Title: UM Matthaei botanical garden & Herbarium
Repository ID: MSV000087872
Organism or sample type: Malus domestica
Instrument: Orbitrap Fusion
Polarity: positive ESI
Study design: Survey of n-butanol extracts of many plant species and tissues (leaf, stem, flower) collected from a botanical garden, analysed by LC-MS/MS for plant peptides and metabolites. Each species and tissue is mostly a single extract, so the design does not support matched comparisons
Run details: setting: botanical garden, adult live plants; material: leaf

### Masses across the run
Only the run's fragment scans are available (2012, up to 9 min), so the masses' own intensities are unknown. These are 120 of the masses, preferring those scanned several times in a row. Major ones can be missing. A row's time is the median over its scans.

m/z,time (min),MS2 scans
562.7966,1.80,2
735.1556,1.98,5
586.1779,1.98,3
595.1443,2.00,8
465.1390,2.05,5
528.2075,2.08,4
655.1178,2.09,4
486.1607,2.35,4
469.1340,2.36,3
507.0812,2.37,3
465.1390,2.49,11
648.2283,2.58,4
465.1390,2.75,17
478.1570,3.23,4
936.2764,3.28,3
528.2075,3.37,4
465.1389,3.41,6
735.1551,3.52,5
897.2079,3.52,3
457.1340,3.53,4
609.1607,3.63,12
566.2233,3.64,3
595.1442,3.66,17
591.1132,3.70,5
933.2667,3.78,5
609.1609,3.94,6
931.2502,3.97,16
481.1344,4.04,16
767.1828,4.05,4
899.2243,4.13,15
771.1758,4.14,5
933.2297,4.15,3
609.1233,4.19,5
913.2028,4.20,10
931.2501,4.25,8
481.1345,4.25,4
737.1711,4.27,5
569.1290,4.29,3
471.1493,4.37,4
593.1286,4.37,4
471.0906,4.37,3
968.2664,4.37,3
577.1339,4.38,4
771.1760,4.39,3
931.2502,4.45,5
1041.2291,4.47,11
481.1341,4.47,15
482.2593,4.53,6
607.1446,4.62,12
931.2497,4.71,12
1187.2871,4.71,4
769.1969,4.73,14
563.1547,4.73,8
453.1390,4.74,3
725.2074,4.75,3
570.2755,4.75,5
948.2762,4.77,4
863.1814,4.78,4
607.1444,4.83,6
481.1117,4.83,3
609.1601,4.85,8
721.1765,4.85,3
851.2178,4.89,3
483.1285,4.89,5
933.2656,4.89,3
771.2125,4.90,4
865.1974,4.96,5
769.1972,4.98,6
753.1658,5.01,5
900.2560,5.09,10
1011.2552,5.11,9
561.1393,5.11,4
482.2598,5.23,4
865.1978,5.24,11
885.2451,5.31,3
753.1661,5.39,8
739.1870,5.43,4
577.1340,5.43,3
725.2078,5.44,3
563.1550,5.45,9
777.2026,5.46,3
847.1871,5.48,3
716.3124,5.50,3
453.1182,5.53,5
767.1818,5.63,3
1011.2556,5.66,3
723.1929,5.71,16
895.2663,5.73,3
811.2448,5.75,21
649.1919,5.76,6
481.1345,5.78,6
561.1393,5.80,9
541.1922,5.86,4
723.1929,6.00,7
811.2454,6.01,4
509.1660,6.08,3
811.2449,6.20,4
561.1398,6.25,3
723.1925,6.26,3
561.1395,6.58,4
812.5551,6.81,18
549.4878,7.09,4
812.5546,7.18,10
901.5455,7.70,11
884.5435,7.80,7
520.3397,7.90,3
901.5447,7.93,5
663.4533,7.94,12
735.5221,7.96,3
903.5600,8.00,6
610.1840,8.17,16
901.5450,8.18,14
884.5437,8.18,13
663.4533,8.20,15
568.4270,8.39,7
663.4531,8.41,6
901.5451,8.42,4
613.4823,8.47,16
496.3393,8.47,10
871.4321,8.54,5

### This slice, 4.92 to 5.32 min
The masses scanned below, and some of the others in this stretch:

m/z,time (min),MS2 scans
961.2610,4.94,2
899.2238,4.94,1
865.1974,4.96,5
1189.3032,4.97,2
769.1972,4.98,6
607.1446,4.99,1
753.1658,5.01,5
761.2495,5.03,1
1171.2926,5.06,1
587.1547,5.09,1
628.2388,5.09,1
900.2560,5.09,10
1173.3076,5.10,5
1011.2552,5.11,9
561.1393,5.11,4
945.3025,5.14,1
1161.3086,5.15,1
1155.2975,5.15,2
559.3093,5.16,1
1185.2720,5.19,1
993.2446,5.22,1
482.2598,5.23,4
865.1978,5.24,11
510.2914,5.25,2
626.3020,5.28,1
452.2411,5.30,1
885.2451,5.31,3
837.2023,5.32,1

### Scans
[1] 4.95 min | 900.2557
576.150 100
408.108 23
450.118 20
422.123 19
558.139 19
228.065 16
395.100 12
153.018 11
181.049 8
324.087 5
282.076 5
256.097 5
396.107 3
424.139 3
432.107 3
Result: C42H46NO21+; most likely C42H45NO21 as [M+H]+. No structure assigned.
Annotated peaks: 576.150 C30H26NO11+; 558.139 C30H24NO10+; 450.118 C24H20NO8+; 422.123 C23H20NO7+; 408.108 C22H18NO7+; 324.087 C18H14NO5+; 282.076 C16H12NO4+; 256.097 C15H14NO3+; 228.065 C13H10NO3+; 181.049 C9H9O4+; 153.018 C7H5O4+

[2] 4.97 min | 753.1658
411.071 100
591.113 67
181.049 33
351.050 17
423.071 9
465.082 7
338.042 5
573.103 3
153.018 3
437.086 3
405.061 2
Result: Tentative composition C36H33O18+.
Annotated peaks: 591.113 C30H23O13+; 465.082 C24H17O10+; 423.071 C22H15O9+; 411.071 C21H15O9+; 351.050 C19H11O7+; 181.049 C9H9O4+

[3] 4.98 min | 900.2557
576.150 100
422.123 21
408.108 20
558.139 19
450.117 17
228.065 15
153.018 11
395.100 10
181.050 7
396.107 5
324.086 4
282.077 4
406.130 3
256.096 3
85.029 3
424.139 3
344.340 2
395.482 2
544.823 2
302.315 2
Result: C42H46NO21+; most likely C42H45NO21 as [M+H]+. No structure assigned.
Annotated peaks: 576.150 C30H26NO11+; 558.139 C30H24NO10+; 450.117 C24H20NO8+; 422.123 C23H20NO7+; 408.108 C22H18NO7+; 396.107 C21H18NO7+; 395.100 C21H17NO7+•; 324.086 C18H14NO5+; 282.077 C16H12NO4+; 228.065 C13H10NO3+; 181.050 C9H9O4+; 153.018 C7H5O4+

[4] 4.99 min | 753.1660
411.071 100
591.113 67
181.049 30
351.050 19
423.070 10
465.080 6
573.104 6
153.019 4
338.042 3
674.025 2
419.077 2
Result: Tentative composition C36H33O18+.
Annotated peaks: 591.113 C30H23O13+; 573.104 C30H21O12+; 465.080 C24H17O10+; 423.070 C22H15O9+; 411.071 C21H15O9+; 351.050 C19H11O7+; 181.049 C9H9O4+

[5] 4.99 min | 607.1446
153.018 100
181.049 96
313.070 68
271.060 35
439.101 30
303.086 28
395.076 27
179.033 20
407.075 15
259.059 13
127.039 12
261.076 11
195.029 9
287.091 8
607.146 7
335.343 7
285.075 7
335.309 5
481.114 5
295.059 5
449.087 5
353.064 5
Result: C31H27O13+; most likely C31H26O13 as [M+H]+. No structure assigned. Likely class: Flavonoids.
Annotated peaks: 607.146 C31H27O13+ precursor; 481.114 C25H21O10+; 449.087 C24H17O9+; 439.101 C23H19O9+; 407.075 C22H15O8+; 395.076 C21H15O8+; 353.064 C19H13O7+; 313.070 C17H13O6+; 303.086 C16H15O6+; 295.059 C17H11O5+; 287.091 C16H15O5+; 285.075 C16H13O5+; 271.060 C15H11O5+; 261.076 C14H13O5+; 259.059 C14H11O5+; 195.029 C9H7O5+; 181.049 C9H9O4+; 179.033 C9H7O4+; 153.018 C7H5O4+; 127.039 C6H7O3+

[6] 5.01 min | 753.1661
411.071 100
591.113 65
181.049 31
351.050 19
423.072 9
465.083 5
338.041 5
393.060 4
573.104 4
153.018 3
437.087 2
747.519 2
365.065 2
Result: Tentative composition C36H33O18+.
Annotated peaks: 591.113 C30H23O13+; 465.083 C24H17O10+; 423.072 C22H15O9+; 411.071 C21H15O9+; 351.050 C19H11O7+; 181.049 C9H9O4+

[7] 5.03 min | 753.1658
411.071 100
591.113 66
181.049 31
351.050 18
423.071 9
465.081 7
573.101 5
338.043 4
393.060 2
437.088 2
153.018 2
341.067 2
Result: Tentative composition C36H33O18+.
Annotated peaks: 591.113 C30H23O13+; 573.101 C30H21O12+; 465.081 C24H17O10+; 423.071 C22H15O9+; 411.071 C21H15O9+; 351.050 C19H11O7+; 181.049 C9H9O4+

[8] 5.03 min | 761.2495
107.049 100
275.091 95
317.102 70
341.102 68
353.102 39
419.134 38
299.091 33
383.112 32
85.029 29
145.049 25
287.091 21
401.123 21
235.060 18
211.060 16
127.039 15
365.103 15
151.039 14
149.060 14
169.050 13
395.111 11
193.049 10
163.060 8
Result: C33H45O20+; most likely C33H44O20 as [M+H]+. No structure assigned.
Annotated peaks: 419.134 C21H23O9+; 401.123 C21H21O8+; 395.111 C22H19O7+; 383.112 C21H19O7+; 365.103 C21H17O6+; 353.102 C20H17O6+; 341.102 C19H17O6+; 317.102 C17H17O6+; 299.091 C17H15O5+; 287.091 C16H15O5+; 275.091 C15H15O5+; 235.060 C12H11O5+; 211.060 C10H11O5+; 193.049 C10H9O4+; 169.050 C8H9O4+; 163.060 C6H11O5+; 151.039 C8H7O3+; 149.060 C9H9O2+; 145.049 C6H9O4+; 127.039 C6H7O3+; 107.049 C7H7O+; 85.029 C4H5O2+

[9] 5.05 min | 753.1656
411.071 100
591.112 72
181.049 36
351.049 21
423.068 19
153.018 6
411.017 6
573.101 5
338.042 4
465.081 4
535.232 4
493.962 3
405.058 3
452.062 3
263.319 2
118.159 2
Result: Tentative composition C36H33O18+.
Annotated peaks: 591.112 C30H23O13+; 573.101 C30H21O12+; 411.071 C21H15O9+; 351.049 C19H11O7+; 181.049 C9H9O4+; 153.018 C7H5O4+

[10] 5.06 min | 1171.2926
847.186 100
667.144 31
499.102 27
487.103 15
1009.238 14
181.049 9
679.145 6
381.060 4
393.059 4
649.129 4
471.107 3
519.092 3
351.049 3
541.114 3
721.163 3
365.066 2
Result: Precursor loses C6H10O5 to 1009.238, C12H20O10 to 847.186. No formula scored well. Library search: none.

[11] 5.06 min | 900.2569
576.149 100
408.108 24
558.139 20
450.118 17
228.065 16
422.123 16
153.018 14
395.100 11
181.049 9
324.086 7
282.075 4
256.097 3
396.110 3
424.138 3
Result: C42H46NO21+; most likely C42H45NO21 as [M+H]+. No structure assigned.
Annotated peaks: 576.149 C30H26NO11+; 558.139 C30H24NO10+; 450.118 C24H20NO8+; 422.123 C23H20NO7+; 408.108 C22H18NO7+; 395.100 C21H17NO7+•; 324.086 C18H14NO5+; 282.075 C16H12NO4+; 228.065 C13H10NO3+; 181.049 C9H9O4+; 153.018 C7H5O4+

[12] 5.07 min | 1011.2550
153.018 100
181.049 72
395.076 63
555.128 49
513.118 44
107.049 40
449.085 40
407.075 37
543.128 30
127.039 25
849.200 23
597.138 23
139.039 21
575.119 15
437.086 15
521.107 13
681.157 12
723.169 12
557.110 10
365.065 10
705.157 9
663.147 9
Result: Precursor loses C6H10O5 to 849.200. Small ions: 127.039 C6H7O3+, 107.049 C7H7O+. No formula scored well. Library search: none.

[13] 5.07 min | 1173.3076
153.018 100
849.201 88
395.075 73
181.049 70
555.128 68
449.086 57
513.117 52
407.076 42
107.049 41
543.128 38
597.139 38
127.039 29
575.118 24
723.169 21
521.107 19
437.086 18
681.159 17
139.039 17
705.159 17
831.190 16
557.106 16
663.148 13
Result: Tentative composition C57H57O27+.
Annotated peaks: 849.201 C45H37O17+; 831.190 C45H35O16+; 513.117 C29H21O9+; 449.086 C24H17O9+; 437.086 C23H17O9+; 407.076 C22H15O8+; 395.075 C21H15O8+; 181.049 C9H9O4+; 153.018 C7H5O4+; 139.039 C7H7O3+; 127.039 C6H7O3+; 107.049 C7H7O+

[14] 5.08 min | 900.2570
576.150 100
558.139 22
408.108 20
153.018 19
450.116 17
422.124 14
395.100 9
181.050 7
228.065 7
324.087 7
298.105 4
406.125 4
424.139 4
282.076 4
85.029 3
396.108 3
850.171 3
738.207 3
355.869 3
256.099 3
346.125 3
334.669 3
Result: C42H46NO21+; most likely C42H45NO21 as [M+H]+. No structure assigned.
Annotated peaks: 576.150 C30H26NO11+; 558.139 C30H24NO10+; 450.116 C21H22O11+•; 422.124 C23H20NO7+; 408.108 C22H18NO7+; 406.125 C30H16NO+; 324.087 C18H14NO5+; 228.065 C13H10NO3+; 181.050 C9H9O4+; 153.018 C7H5O4+

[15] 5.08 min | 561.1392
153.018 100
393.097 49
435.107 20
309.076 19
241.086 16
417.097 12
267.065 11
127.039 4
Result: C30H25O11+; most likely C30H24O11 as [M+H]+. No structure assigned.
Annotated peaks: 435.107 C24H19O8+; 417.097 C24H17O7+; 393.097 C22H17O7+; 309.076 C18H13O5+; 267.065 C16H11O4+; 241.086 C15H13O3+; 153.018 C7H5O4+; 127.039 C6H7O3+

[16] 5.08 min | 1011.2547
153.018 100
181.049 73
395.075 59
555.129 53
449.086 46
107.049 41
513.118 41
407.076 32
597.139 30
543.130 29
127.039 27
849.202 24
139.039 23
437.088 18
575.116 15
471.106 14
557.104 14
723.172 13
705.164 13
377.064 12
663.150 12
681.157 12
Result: Precursor loses C6H10O5 to 849.202. Small ions: 107.049 C7H7O+. No formula scored well. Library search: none.

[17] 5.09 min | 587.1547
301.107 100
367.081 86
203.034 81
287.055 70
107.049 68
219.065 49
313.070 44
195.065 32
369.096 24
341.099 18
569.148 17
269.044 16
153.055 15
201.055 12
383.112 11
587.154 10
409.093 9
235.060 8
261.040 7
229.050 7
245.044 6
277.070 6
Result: Tentative composition C32H27O11+.
Annotated peaks: 587.154 C32H27O11+ precursor; 569.148 C32H25O10+ loss of H2O; 409.093 C22H17O8+; 383.112 C21H19O7+; 369.096 C20H17O7+; 367.081 C20H15O7+; 313.070 C17H13O6+; 301.107 C17H17O5+; 287.055 C15H11O6+; 277.070 C14H13O6+; 269.044 C15H9O5+; 261.040 C13H9O6+; 245.044 C13H9O5+; 235.060 C12H11O5+; 229.050 C13H9O4+; 219.065 C12H11O4+; 203.034 C11H7O4+; 201.055 C12H9O3+; 195.065 C10H11O4+; 153.055 C8H9O3+; 107.049 C7H7O+

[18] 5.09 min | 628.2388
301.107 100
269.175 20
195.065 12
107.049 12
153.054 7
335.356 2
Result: Tentative composition C32H38NO12+.
Annotated peaks: 301.107 C17H17O5+; 269.175 C15H25O4+; 195.065 C10H11O4+; 153.054 C8H9O3+; 107.049 C7H7O+

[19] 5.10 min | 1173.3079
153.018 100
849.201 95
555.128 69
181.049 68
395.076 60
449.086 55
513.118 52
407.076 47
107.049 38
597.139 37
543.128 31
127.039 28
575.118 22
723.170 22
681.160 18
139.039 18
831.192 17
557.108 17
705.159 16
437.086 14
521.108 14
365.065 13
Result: Tentative composition C57H57O27+.
Annotated peaks: 849.201 C45H37O17+; 831.192 C45H35O16+; 513.118 C29H21O9+; 449.086 C24H17O9+; 437.086 C23H17O9+; 407.076 C22H15O8+; 395.076 C21H15O8+; 365.065 C20H13O7+; 181.049 C9H9O4+; 153.018 C7H5O4+; 139.039 C7H7O3+; 127.039 C6H7O3+; 107.049 C7H7O+

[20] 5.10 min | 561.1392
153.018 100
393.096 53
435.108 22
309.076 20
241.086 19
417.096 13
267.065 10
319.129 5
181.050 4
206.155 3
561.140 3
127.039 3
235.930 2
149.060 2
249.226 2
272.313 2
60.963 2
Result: C30H25O11+; most likely C30H24O11 as [M+H]+. No structure assigned.
Annotated peaks: 561.140 C30H25O11+ precursor; 435.108 C24H19O8+; 417.096 C24H17O7+; 393.096 C22H17O7+; 309.076 C18H13O5+; 267.065 C16H11O4+; 241.086 C15H13O3+; 153.018 C7H5O4+

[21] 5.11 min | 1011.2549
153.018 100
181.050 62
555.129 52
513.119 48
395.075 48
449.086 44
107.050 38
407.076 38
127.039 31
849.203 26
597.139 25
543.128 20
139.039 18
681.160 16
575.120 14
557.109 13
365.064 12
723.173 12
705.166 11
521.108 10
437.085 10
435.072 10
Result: Precursor loses C6H10O5 to 849.203. Small ions: 127.039 C6H7O3+, 107.050 C7H7O+. No formula scored well. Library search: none.

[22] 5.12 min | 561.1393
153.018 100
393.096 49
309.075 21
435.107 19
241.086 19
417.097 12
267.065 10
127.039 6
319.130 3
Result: C30H25O11+; most likely C30H24O11 as [M+H]+. No structure assigned.
Annotated peaks: 435.107 C24H19O8+; 417.097 C24H17O7+; 393.096 C22H17O7+; 309.075 C18H13O5+; 267.065 C16H11O4+; 241.086 C15H13O3+; 153.018 C7H5O4+; 127.039 C6H7O3+

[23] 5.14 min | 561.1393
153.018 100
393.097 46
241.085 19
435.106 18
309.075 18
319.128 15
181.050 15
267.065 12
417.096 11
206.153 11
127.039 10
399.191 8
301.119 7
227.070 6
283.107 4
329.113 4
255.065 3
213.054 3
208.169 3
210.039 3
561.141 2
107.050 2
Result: C30H25O11+; most likely C30H24O11 as [M+H]+. No structure assigned.
Annotated peaks: 561.141 C30H25O11+ precursor; 435.106 C24H19O8+; 417.096 C24H17O7+; 393.097 C22H17O7+; 309.075 C18H13O5+; 267.065 C16H11O4+; 241.085 C15H13O3+; 227.070 C14H11O3+; 181.050 C9H9O4+; 153.018 C7H5O4+; 127.039 C6H7O3+

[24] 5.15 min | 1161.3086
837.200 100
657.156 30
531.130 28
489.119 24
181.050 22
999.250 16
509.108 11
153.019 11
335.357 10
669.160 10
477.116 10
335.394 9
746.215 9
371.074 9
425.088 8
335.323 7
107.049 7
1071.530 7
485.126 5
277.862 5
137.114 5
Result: Precursor loses C12H20O10 to 837.200. Small ions: 107.049 C7H7O+. No formula scored well. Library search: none.

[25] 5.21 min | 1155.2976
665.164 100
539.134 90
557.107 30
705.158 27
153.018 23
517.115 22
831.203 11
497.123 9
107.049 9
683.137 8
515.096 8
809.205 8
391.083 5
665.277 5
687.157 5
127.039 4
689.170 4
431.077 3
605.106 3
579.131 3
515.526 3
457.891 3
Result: Tentative composition C57H55O26+. This ion alone may not settle the call.

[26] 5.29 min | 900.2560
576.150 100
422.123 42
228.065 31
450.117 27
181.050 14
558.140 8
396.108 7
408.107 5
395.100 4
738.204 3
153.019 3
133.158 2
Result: C42H46NO21+; most likely C42H45NO21 as [M+H]+. No structure assigned.
Annotated peaks: 576.150 C30H26NO11+; 558.140 C30H24NO10+; 450.117 C24H20NO8+; 422.123 C23H20NO7+; 408.107 C22H18NO7+; 396.108 C21H18NO7+; 228.065 C13H10NO3+; 181.050 C9H9O4+

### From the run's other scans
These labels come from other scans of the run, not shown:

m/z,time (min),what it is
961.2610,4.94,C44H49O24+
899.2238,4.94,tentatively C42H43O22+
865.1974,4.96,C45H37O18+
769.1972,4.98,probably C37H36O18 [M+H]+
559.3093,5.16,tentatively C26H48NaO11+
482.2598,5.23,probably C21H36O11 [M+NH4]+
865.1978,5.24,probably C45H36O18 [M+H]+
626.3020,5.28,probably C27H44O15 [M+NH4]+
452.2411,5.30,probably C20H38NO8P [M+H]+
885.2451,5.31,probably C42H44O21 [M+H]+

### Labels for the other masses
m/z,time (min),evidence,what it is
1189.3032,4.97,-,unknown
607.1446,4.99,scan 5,probably C31H26O13 [M+H]+
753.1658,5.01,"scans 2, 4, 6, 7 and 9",tentatively C36H33O18+
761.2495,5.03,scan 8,probably C33H44O20 [M+H]+
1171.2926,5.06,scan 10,unknown
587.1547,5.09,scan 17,tentatively C32H27O11+
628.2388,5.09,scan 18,tentatively C32H38NO12+
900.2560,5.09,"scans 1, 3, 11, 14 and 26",probably C42H45NO21 [M+H]+
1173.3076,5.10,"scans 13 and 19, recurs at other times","tentatively C57H57O27+ (perhaps background, or a peak's tail)"
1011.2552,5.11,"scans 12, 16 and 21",unknown
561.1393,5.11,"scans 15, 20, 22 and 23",probably C30H24O11 [M+H]+
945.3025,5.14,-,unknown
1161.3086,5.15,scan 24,unknown
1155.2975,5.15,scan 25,tentatively C57H55O26+
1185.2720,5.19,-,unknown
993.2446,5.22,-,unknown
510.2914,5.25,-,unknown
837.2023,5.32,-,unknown